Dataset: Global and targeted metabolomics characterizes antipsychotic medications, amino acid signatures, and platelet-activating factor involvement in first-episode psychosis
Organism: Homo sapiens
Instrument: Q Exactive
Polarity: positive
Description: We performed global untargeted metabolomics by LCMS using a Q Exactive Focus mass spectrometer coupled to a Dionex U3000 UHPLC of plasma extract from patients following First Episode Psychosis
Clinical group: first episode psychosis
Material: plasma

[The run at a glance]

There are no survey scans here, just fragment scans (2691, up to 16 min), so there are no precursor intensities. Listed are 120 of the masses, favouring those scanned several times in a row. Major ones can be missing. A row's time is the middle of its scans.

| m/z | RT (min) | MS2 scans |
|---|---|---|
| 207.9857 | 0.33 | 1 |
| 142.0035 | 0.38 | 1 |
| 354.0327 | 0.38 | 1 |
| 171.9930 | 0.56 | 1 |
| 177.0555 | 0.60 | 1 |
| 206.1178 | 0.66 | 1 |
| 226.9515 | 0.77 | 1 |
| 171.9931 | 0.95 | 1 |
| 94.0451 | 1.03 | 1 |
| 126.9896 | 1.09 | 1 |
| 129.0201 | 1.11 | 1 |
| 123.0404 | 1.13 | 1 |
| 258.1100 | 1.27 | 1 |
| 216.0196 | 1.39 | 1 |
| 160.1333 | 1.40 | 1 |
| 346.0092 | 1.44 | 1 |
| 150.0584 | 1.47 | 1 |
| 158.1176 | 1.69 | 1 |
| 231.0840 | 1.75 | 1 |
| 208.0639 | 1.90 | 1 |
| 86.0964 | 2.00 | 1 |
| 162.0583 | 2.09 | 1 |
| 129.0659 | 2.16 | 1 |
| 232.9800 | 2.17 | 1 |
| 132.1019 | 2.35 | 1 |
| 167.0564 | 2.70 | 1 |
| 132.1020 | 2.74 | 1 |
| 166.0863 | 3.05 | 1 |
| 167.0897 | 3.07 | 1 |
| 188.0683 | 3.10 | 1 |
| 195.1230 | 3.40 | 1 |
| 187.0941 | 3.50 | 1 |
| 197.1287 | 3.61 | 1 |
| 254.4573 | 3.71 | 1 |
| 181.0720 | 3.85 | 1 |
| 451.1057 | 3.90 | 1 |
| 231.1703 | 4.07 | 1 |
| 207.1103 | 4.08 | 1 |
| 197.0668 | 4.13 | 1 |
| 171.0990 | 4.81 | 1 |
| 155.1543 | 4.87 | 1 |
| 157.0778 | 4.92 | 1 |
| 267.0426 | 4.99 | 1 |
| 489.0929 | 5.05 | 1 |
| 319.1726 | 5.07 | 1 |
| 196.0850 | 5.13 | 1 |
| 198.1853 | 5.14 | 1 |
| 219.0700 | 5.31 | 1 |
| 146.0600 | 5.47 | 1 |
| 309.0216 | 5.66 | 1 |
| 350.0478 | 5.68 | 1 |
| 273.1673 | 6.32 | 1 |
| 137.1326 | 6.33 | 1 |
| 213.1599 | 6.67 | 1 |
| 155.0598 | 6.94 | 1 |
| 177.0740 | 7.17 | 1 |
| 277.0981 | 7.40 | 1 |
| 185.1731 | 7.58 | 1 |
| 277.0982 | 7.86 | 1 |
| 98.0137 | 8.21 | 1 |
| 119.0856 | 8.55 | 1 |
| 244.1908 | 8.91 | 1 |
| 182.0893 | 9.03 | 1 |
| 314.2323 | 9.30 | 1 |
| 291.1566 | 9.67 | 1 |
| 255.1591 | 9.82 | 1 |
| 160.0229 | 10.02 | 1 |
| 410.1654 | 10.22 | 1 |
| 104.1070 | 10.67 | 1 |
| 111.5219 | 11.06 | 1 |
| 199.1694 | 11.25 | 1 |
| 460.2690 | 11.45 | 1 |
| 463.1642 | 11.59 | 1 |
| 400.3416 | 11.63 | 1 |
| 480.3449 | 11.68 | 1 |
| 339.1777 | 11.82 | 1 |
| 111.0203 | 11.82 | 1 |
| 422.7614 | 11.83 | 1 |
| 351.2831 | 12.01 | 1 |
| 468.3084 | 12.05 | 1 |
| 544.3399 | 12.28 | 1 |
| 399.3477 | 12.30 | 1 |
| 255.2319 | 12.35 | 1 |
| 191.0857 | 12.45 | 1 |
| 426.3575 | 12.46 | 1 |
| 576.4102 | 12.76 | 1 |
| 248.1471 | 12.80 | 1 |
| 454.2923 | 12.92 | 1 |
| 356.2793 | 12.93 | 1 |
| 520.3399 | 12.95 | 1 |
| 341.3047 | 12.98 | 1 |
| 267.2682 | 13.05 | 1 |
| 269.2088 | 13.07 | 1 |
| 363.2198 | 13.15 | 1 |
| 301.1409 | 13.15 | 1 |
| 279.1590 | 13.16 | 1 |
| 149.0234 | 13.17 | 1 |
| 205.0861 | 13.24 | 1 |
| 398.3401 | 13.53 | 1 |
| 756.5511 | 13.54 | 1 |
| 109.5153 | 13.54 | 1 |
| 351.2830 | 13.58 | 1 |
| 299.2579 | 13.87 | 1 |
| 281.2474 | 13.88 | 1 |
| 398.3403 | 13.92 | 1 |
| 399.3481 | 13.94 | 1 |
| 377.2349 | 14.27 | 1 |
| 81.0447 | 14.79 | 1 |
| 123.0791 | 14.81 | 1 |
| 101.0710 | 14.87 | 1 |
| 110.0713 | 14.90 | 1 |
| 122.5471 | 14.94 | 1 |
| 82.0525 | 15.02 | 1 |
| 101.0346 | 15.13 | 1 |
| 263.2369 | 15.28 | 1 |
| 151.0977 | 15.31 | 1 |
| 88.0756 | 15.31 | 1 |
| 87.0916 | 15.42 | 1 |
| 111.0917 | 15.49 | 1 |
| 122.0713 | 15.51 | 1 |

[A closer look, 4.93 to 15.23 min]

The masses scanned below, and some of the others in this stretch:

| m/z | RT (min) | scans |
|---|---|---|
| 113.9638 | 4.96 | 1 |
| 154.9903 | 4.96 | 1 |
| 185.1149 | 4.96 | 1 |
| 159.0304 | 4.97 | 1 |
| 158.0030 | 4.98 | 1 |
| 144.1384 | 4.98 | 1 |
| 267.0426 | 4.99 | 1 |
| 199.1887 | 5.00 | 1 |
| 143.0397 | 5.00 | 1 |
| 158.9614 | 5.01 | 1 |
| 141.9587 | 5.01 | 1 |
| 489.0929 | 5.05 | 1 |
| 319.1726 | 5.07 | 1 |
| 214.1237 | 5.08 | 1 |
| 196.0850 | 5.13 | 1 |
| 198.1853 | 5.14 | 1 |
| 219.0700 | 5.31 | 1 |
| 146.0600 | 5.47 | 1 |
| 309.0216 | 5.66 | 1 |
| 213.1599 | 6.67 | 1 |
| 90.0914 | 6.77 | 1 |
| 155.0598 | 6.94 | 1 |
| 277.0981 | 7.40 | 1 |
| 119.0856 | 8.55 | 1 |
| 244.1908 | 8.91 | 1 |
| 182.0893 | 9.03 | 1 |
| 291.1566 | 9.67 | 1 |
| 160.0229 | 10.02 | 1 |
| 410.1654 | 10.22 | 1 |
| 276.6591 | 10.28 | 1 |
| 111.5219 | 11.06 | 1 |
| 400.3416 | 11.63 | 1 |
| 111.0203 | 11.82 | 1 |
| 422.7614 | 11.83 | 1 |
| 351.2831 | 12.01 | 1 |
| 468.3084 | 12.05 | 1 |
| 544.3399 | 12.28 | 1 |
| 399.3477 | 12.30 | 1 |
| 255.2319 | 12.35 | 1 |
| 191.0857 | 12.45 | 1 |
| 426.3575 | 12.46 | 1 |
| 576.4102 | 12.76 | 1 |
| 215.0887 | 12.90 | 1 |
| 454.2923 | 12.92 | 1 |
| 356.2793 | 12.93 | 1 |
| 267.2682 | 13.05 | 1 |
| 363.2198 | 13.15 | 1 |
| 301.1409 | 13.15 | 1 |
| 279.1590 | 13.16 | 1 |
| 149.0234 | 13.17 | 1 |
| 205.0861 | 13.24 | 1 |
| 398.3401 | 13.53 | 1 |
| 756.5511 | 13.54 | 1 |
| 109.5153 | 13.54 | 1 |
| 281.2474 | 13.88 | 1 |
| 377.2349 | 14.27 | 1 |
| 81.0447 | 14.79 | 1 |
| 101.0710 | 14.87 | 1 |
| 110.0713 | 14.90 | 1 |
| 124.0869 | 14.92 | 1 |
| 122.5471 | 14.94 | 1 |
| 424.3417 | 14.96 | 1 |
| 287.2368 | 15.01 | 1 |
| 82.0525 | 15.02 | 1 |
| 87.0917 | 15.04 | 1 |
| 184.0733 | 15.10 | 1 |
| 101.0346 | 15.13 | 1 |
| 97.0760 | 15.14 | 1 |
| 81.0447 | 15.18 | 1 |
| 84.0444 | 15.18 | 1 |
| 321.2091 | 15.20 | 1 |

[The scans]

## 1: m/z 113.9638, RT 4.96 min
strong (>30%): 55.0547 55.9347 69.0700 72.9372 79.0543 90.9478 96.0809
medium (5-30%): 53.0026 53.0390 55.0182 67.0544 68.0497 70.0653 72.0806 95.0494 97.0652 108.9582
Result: Probably not a sample metabolite as such: iron adduct ion, FeC2H4NO+.

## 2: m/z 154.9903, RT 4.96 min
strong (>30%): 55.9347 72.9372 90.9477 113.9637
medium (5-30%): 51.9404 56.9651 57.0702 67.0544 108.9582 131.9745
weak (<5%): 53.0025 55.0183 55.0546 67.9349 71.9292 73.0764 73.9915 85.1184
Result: Reads as inorganic or metal-containing ion.

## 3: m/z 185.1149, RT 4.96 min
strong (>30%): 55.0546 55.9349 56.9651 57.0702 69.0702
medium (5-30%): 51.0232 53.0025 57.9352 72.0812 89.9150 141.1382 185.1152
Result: Fragments with one fitting formula: 57.0702 C4H9+.

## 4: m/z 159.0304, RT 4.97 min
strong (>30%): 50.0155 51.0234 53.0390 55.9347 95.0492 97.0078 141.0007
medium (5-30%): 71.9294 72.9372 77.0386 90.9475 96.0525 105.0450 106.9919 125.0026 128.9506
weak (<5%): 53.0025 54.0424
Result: Ion formula C6H8NO2S+; adduct and structure open. What was isolated is the M+1 isotope of that ion.

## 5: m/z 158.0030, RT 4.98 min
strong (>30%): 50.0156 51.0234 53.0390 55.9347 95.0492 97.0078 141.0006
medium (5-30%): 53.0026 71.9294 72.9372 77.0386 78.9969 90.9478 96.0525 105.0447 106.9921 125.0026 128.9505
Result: No annotation.

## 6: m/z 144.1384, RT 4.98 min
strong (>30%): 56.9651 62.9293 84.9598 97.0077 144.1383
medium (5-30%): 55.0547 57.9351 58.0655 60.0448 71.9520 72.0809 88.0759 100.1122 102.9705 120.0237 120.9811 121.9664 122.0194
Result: Ion C8H18NO+, likely [M+H]+ of C8H17NO; structure open. Much of the strong signal is not assigned to this ion.

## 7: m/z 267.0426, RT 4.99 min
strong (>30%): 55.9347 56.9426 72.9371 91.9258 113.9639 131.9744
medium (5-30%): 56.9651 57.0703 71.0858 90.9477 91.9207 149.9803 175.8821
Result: Reads as inorganic or metal-containing ion.

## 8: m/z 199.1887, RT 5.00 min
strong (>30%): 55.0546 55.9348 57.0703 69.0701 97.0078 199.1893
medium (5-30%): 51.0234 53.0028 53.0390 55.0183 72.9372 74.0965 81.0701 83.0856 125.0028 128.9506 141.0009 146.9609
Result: Ion C12H24NO+, likely [M+H]+ of C12H23NO; structure open. What was isolated is the M+1 isotope of that ion.

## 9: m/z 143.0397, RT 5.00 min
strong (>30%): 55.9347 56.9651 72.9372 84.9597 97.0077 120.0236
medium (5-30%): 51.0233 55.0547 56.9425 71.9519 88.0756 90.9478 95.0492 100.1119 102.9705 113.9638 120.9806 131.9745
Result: Fragments with one fitting formula: 95.0492 C6H7O+.

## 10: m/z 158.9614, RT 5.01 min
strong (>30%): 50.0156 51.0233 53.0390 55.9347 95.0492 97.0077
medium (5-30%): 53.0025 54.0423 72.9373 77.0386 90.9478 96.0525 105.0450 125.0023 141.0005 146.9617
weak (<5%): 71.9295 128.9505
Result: Reads as salt cluster ion. A better scan would help confirm this.

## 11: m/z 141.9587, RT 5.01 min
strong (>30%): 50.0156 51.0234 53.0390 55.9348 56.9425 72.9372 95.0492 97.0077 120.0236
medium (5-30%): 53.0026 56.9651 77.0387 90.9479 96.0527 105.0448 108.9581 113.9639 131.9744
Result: Probably not a sample metabolite as such: iron adduct ion, FeC3H4NO2+.

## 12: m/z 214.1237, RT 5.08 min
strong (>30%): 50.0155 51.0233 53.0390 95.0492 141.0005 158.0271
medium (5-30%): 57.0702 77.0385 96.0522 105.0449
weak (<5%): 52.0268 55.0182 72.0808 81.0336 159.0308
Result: Fragments with one fitting formula: 95.0492 C6H7O+, 77.0385 C6H5+, 53.0390 C4H5+, 51.0233 C4H3+.

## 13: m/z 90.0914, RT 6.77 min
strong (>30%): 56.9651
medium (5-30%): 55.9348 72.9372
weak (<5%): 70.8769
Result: Best ion formula, uncertain: C4H12NO+. This ion alone may not settle the call. Much of the strong signal is not assigned to this ion.

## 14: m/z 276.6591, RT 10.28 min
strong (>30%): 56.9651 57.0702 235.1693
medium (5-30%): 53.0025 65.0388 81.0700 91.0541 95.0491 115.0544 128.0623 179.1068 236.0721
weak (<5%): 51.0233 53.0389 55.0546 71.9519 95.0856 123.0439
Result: Fragments with one fitting formula: 65.0388 C5H5+, 57.0702 C4H9+.

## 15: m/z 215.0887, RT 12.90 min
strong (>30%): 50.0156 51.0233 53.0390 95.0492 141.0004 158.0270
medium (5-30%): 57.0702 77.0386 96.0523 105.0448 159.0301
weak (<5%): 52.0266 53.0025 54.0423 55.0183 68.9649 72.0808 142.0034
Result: Fragments with one fitting formula: 105.0448 C6H5N2+, 77.0386 C6H5+, 57.0702 C4H9+, 53.0390 C4H5+, 51.0233 C4H3+. Ranked ion formulas (unconfirmed): C6H11N6O3+, score 0.23; C8H16NaO5+, score 0.09.

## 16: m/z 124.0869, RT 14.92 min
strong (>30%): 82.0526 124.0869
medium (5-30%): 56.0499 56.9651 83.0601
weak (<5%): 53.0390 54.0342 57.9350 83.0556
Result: Ion formula C6H10N3+; adduct and structure open.
Annotated peaks:
124.0869: C6H10N3+ precursor
83.0601: C4H7N2+ (C2H3N lost)
56.0499: C3H6N+ (C3H4N2 lost)
54.0342: C3H4N+ (C3H6N2 lost)
53.0390: C4H5+ (C2H5N3 lost)

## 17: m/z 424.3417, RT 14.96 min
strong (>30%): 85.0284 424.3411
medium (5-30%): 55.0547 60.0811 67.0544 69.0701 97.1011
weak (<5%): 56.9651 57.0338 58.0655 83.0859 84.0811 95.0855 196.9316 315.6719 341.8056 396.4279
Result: Ion formula C25H46NO4+; adduct and structure open.
Annotated peaks:
424.3411: C25H46NO4+ precursor
97.1011: C7H13+
85.0284: C4H5O2+
69.0701: C5H9+
67.0544: C5H7+
60.0811: C3H10N+
58.0655: C3H8N+
57.0338: C3H5O+
55.0547: C4H7+

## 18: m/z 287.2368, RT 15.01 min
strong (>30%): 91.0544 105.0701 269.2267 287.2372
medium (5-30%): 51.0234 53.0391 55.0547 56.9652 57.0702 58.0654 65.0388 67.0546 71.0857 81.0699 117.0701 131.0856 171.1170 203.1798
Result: Ion formula C20H31O+; adduct and structure open.
Annotated peaks:
287.2372: C20H31O+ precursor
269.2267: C20H29+ (H2O lost)
203.1798: C15H23+ (C5H8O lost)
171.1170: C13H15+
131.0856: C10H11+
117.0701: C9H9+
105.0701: C8H9+
91.0544: C7H7+
81.0699: C6H9+
71.0857: C5H11+
67.0546: C5H7+
65.0388: C5H5+
57.0702: C4H9+
55.0547: C4H7+
53.0391: C4H5+
51.0234: C4H3+

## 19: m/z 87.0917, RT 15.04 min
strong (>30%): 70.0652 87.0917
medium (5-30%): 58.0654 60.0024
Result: Ion C4H11N2+, likely [M+H]+ of C4H10N2; structure open.
Possible structures for C4H10N2 [M+H]+ (probability):
Piperazine, C1CNCCN1: 0.39
(1-methylaziridin-2-yl)methanamine, CN1CC1CN: 0.07
4-methylazetidin-2-amine, CC1CC(N)N1: 0.07
other: 0.47
Annotated peaks:
87.0917: C4H11N2+ precursor
70.0652: C4H8N+ (NH3 lost)
58.0654: C3H8N+ (CH3N lost)

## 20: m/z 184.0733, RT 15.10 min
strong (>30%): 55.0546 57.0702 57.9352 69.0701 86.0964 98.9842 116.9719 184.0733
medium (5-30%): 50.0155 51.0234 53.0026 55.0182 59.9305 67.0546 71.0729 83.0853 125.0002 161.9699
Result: Ion formula C5H15NO4P+; adduct and structure open. May be an in-source fragment.
Annotated peaks:
184.0733: C5H15NO4P+ precursor
125.0002: C2H6O4P+ (C3H9N lost)
98.9842: H4O4P+ (C5H11N lost)
86.0964: C5H12N+ (H3PO4 lost)
69.0701: C5H9+
67.0546: C5H7+
57.0702: C4H9+
55.0546: C4H7+
55.0182: C3H3O+
53.0026: C3HO+
51.0234: C4H3+

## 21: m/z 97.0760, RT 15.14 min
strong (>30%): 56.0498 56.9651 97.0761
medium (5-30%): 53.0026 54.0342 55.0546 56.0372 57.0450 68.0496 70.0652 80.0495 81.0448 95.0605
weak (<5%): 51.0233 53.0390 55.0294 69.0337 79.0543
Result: Ion formula C5H9N2+; adduct and structure open.
Annotated peaks:
97.0761: C5H9N2+ precursor
81.0448: C4H5N2+ (CH4 lost)
80.0495: C5H6N+ (NH3 lost)
70.0652: C4H8N+ (HCN lost)
68.0496: C4H6N+ (CH3N lost)
57.0450: C2H5N2+ (C3H4 lost)
56.0498: C3H6N+ (C2H3N lost)
55.0546: C4H7+ (CH2N2 lost)
54.0342: C3H4N+ (C2H5N lost)

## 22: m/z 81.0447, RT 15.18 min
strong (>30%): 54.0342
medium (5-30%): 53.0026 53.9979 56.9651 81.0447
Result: Ion formula C4H5N2+; adduct and structure open. May be an in-source fragment.
Annotated peaks:
81.0447: C4H5N2+ precursor
54.0342: C3H4N+ (HCN lost)

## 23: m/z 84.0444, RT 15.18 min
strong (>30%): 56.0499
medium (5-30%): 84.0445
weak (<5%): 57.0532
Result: Ion formula C4H6NO+; adduct and structure open.
Annotated peaks:
84.0445: C4H6NO+ precursor
56.0499: C3H6N+ (CO lost)

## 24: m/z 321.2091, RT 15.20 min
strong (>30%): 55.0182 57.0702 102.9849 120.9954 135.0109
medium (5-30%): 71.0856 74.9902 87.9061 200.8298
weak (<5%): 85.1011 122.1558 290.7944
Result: Ion C16H33O4S+, likely [M+H]+ of C16H32O4S; structure open.
Possible structures for C16H32O4S [M+H]+ (probability):
CCCCCCCCCCCCS(=O)(=O)CCC(=O)OC (in silico): 0.14
other: 0.86
Annotated peaks:
135.0109: C4H7O3S+
120.9954: C3H5O3S+
102.9849: C3H3O2S+
85.1011: C6H13+
74.9902: C2H3OS+
71.0856: C5H11+
57.0702: C4H9+
55.0182: C3H3O+

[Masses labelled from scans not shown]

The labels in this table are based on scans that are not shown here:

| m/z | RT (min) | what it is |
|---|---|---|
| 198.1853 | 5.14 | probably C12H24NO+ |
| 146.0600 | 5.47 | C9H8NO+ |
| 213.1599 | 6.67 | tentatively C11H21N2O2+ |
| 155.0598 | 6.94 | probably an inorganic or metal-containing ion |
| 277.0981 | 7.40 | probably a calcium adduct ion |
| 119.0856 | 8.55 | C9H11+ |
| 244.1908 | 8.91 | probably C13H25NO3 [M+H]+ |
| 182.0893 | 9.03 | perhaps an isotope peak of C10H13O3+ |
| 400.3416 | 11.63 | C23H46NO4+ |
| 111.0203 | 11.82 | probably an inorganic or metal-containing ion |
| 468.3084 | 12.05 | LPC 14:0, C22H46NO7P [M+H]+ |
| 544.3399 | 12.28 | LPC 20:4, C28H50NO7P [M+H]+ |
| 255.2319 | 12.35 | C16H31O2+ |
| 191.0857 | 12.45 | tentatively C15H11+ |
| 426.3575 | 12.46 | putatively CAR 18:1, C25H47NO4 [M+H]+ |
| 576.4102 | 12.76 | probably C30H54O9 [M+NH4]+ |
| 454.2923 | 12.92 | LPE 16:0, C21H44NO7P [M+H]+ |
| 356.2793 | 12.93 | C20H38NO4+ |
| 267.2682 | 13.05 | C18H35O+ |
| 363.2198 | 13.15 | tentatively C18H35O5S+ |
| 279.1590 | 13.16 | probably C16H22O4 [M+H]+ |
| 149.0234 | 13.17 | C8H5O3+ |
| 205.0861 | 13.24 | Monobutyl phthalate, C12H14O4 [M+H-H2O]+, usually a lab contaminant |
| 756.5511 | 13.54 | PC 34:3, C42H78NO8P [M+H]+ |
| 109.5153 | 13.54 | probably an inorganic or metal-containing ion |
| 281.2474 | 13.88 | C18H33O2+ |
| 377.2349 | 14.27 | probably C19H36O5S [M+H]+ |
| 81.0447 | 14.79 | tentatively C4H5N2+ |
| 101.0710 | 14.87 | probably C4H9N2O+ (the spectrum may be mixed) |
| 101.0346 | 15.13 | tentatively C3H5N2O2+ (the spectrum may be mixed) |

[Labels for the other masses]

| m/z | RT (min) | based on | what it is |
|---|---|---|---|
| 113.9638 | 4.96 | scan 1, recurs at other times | probably an iron adduct ion (perhaps background, or a peak's tail) |
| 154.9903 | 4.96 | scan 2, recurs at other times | probably an inorganic or metal-containing ion (perhaps background, or a peak's tail) |
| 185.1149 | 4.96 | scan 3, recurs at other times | unlabelled (perhaps background, or a peak's tail) |
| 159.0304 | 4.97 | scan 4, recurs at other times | perhaps an isotope peak of C6H8NO2S+ (perhaps background, or a peak's tail) |
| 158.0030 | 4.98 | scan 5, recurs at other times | unlabelled (perhaps background, or a peak's tail) |
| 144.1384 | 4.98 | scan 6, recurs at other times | probably C8H17NO [M+H]+ (the spectrum may be mixed) (perhaps background, or a peak's tail) |
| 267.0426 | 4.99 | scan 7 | probably an inorganic or metal-containing ion |
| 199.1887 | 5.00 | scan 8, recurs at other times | perhaps an isotope peak of C12H24NO+ (perhaps background, or a peak's tail) |
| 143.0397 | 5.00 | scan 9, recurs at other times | unlabelled (perhaps background, or a peak's tail) |
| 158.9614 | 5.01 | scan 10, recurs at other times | probably a salt cluster ion (perhaps background, or a peak's tail) |
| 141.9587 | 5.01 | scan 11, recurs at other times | probably an iron adduct ion (perhaps background, or a peak's tail) |
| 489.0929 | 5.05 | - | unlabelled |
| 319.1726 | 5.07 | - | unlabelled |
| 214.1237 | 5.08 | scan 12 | unlabelled |
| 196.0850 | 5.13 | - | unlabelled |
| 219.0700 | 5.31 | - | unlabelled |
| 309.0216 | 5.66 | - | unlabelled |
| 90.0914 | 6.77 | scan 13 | tentatively C4H12NO+ (the spectrum may be mixed) |
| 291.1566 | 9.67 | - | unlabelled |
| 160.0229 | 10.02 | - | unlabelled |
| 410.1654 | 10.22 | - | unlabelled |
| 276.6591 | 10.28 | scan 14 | unlabelled |
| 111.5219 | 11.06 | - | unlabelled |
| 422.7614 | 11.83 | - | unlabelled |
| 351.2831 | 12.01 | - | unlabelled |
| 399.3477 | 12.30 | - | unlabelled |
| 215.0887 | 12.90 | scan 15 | unlabelled |
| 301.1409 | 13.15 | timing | probably [M+Na]+ of the molecule that gives 279.1590 (C16H22O4) |
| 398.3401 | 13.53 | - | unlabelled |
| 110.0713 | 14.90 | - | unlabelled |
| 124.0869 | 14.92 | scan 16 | C6H10N3+ |
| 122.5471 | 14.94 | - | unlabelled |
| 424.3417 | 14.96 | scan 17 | C25H46NO4+ |
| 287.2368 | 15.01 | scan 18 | C20H31O+ |
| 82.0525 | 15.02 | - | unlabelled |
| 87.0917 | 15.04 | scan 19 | probably C4H10N2 [M+H]+ |
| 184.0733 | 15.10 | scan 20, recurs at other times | C5H15NO4P+ (perhaps background, or a peak's tail) |
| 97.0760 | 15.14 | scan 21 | C5H9N2+ |
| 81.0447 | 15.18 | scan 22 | probably C4H5N2+ |
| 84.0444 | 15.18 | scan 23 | C4H6NO+ |
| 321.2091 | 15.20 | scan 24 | probably C16H32O4S [M+H]+ |

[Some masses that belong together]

- At 13.16 min, 2 masses probably come from one molecule, C16H22O4: 279.1590 [M+H]+ and 301.1409 [M+Na]+.